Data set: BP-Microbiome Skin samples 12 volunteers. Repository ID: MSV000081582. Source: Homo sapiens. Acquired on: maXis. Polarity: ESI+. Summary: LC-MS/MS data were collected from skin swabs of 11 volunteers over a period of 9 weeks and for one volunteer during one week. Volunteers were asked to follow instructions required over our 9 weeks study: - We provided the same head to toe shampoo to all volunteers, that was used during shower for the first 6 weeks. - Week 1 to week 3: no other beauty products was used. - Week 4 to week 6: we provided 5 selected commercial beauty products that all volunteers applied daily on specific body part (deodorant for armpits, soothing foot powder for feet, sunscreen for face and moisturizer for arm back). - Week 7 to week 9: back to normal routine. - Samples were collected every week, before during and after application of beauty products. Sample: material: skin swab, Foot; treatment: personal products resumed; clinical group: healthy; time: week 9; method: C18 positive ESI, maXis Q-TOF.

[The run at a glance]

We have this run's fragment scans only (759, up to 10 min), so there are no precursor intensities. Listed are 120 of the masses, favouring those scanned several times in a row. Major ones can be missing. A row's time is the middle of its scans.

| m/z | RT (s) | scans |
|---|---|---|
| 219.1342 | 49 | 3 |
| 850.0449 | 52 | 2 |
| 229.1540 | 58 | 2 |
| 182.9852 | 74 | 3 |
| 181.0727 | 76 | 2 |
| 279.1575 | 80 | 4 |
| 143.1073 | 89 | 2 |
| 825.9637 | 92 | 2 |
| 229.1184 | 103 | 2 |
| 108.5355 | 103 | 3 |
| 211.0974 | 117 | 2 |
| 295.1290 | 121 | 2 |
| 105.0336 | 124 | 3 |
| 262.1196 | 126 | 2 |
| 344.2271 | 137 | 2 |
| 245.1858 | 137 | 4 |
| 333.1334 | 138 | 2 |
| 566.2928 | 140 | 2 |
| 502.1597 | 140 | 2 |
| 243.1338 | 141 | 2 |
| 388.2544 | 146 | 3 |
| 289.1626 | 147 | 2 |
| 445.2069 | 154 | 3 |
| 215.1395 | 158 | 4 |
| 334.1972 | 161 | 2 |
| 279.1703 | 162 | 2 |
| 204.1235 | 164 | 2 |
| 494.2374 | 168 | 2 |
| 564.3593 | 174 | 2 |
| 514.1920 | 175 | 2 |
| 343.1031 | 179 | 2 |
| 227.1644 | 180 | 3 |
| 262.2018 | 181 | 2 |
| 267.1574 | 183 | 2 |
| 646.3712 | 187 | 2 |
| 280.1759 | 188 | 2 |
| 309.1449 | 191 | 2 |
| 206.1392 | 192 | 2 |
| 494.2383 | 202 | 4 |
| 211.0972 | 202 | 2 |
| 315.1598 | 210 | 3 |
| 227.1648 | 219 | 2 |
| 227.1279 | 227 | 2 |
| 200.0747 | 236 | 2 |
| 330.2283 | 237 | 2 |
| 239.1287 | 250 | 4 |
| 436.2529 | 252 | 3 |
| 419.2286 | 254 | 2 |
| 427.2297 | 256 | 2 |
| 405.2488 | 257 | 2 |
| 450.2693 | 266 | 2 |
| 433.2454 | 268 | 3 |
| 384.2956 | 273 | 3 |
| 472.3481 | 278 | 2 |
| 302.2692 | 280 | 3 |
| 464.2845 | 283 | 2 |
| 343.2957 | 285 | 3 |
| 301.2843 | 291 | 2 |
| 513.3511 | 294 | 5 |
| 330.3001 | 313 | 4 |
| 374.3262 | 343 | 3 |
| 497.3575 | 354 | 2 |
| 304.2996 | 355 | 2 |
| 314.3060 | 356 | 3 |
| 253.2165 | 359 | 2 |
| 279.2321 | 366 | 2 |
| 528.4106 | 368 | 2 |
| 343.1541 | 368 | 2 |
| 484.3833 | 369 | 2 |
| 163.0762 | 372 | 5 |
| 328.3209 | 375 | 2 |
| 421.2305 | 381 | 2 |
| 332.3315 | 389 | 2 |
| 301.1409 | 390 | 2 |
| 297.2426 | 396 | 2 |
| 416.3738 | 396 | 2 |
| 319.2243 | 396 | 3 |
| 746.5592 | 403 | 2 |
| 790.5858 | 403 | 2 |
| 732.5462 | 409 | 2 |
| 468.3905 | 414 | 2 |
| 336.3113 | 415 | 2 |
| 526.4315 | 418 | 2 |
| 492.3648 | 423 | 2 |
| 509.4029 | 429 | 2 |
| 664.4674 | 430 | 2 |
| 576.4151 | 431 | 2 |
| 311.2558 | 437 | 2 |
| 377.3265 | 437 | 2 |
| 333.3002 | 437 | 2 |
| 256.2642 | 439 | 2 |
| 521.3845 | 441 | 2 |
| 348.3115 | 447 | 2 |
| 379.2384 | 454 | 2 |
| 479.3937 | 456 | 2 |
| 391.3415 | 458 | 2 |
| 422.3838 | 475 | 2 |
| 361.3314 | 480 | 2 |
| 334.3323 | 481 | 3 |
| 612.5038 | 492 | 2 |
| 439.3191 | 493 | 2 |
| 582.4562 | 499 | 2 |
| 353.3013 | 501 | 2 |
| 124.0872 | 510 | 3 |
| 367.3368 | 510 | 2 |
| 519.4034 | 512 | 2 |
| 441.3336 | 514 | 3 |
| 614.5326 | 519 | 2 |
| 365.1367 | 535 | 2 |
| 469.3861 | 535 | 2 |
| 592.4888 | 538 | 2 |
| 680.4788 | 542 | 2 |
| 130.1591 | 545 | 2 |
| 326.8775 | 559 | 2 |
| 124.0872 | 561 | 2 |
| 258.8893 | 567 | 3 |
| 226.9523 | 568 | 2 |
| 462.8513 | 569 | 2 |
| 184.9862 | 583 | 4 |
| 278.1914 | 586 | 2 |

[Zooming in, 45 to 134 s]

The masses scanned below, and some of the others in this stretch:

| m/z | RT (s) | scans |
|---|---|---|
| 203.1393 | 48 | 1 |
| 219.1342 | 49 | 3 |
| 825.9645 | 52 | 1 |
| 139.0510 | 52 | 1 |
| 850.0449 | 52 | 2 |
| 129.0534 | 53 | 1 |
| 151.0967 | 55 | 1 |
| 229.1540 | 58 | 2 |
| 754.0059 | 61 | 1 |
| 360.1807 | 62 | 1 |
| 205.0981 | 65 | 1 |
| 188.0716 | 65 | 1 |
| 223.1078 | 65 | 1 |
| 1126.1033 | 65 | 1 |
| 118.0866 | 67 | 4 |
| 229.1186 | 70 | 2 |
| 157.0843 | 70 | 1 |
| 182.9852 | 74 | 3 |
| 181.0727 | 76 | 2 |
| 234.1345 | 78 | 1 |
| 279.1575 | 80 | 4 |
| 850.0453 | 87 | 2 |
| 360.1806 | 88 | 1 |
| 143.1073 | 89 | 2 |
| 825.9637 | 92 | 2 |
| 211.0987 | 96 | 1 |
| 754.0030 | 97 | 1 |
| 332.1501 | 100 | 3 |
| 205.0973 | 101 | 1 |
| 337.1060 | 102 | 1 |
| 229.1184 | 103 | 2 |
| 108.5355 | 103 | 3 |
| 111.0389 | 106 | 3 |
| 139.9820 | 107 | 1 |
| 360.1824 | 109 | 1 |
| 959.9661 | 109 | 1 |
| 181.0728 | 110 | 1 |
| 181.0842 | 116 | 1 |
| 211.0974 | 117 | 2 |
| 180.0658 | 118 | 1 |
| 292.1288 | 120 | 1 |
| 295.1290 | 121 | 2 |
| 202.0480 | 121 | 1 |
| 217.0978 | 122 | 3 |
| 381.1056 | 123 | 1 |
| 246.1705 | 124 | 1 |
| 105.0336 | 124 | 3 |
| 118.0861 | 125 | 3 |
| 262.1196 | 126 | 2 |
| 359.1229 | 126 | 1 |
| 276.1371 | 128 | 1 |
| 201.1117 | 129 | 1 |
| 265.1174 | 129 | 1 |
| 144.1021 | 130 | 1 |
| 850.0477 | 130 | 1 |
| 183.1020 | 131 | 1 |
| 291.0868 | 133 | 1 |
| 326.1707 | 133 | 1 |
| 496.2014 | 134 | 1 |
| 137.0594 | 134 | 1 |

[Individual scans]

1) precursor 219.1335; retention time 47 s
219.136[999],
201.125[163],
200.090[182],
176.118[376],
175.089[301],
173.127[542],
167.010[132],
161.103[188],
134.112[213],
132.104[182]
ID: Likely formula C9H18N2O4 ([M+H]+, ion C9H19N2O4+).

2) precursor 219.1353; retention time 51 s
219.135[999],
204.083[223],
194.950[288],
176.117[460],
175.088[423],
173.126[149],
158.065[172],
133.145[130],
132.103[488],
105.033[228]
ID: Tentative composition C9H19N2O4+. This scan alone may not settle the call.

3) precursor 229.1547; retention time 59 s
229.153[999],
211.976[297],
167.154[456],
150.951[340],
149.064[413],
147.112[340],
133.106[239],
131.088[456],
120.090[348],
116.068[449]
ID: Tentative composition C11H21N2O3+. Another ion of the same compound would help confirm this.

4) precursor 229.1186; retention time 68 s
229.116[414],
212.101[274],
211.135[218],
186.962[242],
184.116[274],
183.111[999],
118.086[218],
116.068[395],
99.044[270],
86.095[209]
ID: Tentative composition C10H17N2O4+.

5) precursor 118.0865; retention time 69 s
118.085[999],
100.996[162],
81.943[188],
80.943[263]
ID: Tentative composition C5H12NO2+.

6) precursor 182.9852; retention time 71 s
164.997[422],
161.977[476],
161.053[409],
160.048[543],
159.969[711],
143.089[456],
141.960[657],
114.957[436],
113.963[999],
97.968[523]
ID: Reads as inorganic or metal-containing ion. This scan alone may not settle the call.

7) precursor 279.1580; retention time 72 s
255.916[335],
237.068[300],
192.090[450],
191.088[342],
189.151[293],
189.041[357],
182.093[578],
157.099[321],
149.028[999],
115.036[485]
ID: Composition C16H23O4+; not identified further. This scan alone may not settle the call. Much of the strong signal is not assigned to this ion.

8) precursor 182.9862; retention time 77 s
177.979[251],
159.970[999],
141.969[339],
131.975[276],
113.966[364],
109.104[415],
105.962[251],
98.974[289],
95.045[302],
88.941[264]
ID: Reads as inorganic or metal-containing ion. This scan alone may not settle the call.

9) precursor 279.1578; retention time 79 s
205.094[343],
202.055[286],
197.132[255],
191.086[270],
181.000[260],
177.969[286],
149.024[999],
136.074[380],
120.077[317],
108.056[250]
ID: Likely formula C16H22O4 ([M+H]+, ion C16H23O4+). This scan alone may not settle the call.
Peak assignments:
  197.132 = C15H17+
  191.086 = C15H11+
  149.024 = C8H5O3+
Chance of each structure for C16H22O4 [M+H]+:
  Dibutyl phthalate, CCCCOC(=O)c1ccccc1C(=O)OCCCC, p=0.14
  Dibutyl terephthalate, CCCCOC(=O)c1ccc(C(=O)OCCCC)cc1, p=0.04
  other, p=0.82

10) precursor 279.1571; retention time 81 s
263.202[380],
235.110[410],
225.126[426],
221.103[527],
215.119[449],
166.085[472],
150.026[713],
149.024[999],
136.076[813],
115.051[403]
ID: Composition C16H23O4+; not identified further. This scan alone may not settle the call. Much of the strong signal is not assigned to this ion.

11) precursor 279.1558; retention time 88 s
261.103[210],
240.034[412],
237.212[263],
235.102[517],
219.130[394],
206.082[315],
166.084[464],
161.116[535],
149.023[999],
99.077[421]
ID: Tentative composition C11H23N2O6+. Another ion of the same compound would help confirm this.

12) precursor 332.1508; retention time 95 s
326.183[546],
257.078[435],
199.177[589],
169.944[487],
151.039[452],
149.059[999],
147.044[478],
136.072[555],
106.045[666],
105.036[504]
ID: Tentative composition C18H22NO5+. This scan alone may not settle the call. Much of the strong signal is not assigned to this ion.

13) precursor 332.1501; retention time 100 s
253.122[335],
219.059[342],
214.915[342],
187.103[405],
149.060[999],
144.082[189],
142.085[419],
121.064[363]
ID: Tentative composition C18H22NO5+.
Peak assignments:
  253.122 = C17H17O2+
  149.060 = C9H9O2+
  142.085 = C7H12NO2+
  121.064 = C8H9O+

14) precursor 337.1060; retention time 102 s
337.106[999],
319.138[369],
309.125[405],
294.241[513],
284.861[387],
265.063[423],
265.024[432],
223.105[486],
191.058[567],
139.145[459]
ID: Tentative composition C18H18NaO5+. Another ion of the same compound would help confirm this. Much of the strong signal is not assigned to this ion.

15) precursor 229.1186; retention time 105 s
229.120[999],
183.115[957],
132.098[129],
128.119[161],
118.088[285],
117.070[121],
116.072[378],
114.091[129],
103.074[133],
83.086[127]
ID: Likely formula C10H16N2O4 ([M+H]+, ion C10H17N2O4+).

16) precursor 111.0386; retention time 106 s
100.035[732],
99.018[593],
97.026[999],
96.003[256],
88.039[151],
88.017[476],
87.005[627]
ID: No confident formula. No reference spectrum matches.

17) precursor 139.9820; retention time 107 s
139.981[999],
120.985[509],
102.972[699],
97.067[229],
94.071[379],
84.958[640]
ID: Reads as inorganic or metal-containing ion. This scan alone may not settle the call.

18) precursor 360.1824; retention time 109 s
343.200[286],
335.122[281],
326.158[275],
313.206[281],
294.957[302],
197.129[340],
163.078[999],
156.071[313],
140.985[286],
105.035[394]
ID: Tentative composition C20H26NO5+. This scan alone may not settle the call. Much of the strong signal is not assigned to this ion.

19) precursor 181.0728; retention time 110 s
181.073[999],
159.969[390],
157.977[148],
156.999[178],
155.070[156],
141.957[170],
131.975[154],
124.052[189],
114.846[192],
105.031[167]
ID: Reads as inorganic or metal-containing ion. This scan alone may not settle the call.

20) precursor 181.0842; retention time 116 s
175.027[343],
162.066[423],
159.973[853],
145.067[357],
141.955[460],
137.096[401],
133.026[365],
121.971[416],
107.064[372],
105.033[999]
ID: Tentative composition C8H14NaO3+. Another ion of the same compound would help confirm this. Much of the strong signal is not assigned to this ion.

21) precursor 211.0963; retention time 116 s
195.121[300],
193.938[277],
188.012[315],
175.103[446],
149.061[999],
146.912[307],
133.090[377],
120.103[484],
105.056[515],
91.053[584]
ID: Tentative composition C11H15O4+.

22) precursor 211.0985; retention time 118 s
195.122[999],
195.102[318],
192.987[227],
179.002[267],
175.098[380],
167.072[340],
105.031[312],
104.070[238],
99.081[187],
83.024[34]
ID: Tentative composition C11H15O4+. This scan alone may not settle the call. Much of the strong signal is not assigned to this ion.

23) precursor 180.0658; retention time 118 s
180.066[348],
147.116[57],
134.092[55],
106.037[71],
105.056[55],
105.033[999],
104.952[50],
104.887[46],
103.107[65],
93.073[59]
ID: Composition C9H10NO3+; not identified further. This scan alone may not settle the call.
Peak assignments:
  180.066 = C9H10NO3+ precursor
  105.033 = C7H5O+

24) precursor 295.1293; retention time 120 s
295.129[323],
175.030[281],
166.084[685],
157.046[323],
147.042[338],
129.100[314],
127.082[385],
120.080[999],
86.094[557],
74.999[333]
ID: [M+H]+ of C14H18N2O5; a weak lead is Glutamylphenylalanine, NC(CCC(=O)NC(Cc1ccccc1)C(=O)O)C(=O)O or something close to it.

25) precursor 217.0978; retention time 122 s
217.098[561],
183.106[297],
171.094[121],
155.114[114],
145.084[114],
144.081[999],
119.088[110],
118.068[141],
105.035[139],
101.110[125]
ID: Tentative composition C12H13N2O2+.

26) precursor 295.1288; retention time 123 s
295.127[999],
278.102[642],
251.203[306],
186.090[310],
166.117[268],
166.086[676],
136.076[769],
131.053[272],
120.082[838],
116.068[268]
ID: [M+H]+ of C14H18N2O5; best candidate, uncertain: Glutamylphenylalanine, NC(CCC(=O)NC(Cc1ccccc1)C(=O)O)C(=O)O.
Peak assignments:
  295.127 = C14H19N2O5+ precursor
  278.102 = C14H16NO5+
  186.090 = C12H12NO+
  166.086 = C9H12NO2+
  136.076 = C8H10NO+
  120.082 = C8H10N+
Chance of each structure for C14H18N2O5 [M+H]+:
  Glutamylphenylalanine, NC(CCC(=O)NC(Cc1ccccc1)C(=O)O)C(=O)O, p=0.62
  other, p=0.38

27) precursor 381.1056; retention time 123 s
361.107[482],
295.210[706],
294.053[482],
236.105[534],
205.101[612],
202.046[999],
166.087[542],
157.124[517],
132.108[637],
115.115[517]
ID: Tentative composition C18H18N2NaO6+. Another ion of the same compound would help confirm this. Much of the strong signal is not assigned to this ion.

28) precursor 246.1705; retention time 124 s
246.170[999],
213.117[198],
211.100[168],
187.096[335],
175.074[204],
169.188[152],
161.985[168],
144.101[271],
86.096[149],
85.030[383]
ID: Tentative composition C12H24NO4+. Much of the strong signal is not assigned to this ion.

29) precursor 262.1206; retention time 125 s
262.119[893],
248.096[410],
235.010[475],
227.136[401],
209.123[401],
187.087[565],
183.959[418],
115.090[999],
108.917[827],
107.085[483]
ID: Tentative composition C13H16N3O3+. This scan alone may not settle the call. Much of the strong signal is not assigned to this ion.

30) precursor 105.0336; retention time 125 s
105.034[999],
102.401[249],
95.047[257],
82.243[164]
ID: Tentative composition C7H5O+. May be an in-source fragment.

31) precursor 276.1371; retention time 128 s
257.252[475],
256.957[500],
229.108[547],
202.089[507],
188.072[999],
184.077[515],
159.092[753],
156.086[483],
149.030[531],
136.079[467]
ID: No confident formula. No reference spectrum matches.

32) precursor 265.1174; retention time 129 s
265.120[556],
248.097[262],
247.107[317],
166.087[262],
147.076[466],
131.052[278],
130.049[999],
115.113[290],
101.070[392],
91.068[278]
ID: [M+H]+ of C13H16N2O4; a weak lead is Phenylacetylglutamine, NC(=O)CCC(NC(=O)Cc1ccccc1)C(=O)O or something close to it.

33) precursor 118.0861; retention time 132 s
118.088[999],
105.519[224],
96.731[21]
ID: Composition C5H12NO2+; not identified further. This scan alone may not settle the call.

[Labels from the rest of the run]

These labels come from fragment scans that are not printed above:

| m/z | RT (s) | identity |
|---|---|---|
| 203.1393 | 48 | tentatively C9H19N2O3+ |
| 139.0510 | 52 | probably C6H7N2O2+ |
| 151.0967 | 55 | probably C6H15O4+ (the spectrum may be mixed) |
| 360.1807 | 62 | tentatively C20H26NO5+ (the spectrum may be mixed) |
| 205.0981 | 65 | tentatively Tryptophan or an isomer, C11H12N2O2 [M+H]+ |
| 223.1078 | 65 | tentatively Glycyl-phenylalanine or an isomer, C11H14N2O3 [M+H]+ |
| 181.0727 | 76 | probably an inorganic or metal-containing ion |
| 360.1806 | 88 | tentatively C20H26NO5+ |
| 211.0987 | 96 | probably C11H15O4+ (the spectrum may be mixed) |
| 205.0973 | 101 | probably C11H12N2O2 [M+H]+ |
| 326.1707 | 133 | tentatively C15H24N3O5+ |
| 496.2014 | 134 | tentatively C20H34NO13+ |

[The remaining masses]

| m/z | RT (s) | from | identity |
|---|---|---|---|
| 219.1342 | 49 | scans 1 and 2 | probably C9H18N2O4 [M+H]+ |
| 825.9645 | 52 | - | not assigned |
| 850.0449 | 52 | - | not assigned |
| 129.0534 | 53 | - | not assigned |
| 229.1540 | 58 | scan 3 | tentatively C11H21N2O3+ |
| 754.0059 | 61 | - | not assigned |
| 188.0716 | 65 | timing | probably [M+H-NH3]+ of the molecule that gives 205.0981 (tentatively Tryptophan or an isomer) |
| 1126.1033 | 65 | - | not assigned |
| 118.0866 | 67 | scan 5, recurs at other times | tentatively C5H12NO2+ (perhaps background, or a peak's tail) |
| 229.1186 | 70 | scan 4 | tentatively C10H17N2O4+ |
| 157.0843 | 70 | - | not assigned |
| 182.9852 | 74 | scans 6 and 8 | probably an inorganic or metal-containing ion |
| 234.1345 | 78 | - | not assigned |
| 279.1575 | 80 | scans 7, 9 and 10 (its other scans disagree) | probably C16H22O4 [M+H]+ |
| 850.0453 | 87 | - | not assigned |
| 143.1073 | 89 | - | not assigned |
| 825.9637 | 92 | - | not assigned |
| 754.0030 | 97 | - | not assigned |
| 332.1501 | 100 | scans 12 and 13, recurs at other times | tentatively C18H22NO5+ (the spectrum may be mixed) (perhaps background, or a peak's tail) |
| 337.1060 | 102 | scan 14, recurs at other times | tentatively C18H18NaO5+ (the spectrum may be mixed) (perhaps background, or a peak's tail) |
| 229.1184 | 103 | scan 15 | probably C10H16N2O4 [M+H]+ |
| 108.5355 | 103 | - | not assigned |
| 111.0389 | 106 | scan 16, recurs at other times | not assigned (perhaps background, or a peak's tail) |
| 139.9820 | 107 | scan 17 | probably an inorganic or metal-containing ion |
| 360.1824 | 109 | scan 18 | tentatively C20H26NO5+ (the spectrum may be mixed) |
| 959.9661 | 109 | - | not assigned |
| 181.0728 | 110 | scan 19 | probably an inorganic or metal-containing ion |
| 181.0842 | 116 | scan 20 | tentatively C8H14NaO3+ (the spectrum may be mixed) |
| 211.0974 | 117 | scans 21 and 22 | tentatively C11H15O4+ |
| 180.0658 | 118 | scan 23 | probably C9H10NO3+ |
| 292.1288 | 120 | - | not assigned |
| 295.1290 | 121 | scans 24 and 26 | tentatively Glutamylphenylalanine or an isomer, C14H18N2O5 [M+H]+ |
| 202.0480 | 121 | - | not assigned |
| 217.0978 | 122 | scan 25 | tentatively C12H13N2O2+ |
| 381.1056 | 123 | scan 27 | tentatively C18H18N2NaO6+ (the spectrum may be mixed) |
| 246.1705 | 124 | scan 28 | tentatively C12H24NO4+ (the spectrum may be mixed) |
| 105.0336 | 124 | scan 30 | tentatively C7H5O+ |
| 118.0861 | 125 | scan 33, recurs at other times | probably C5H12NO2+ (perhaps background, or a peak's tail) |
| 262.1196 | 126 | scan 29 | tentatively C13H16N3O3+ (the spectrum may be mixed) |
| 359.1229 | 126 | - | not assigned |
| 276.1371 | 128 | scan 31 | not assigned |
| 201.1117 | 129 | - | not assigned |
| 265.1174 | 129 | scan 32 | tentatively Phenylacetylglutamine or an isomer, C13H16N2O4 [M+H]+ |
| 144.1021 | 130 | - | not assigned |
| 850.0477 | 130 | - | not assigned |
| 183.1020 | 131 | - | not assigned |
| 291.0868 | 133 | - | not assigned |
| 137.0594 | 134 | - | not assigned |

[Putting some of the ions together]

- At 65 s, 2 masses probably come from one molecule, tentatively Tryptophan or an isomer (C11H12N2O2): 205.0981 [M+H]+ and 188.0716 [M+H-NH3]+.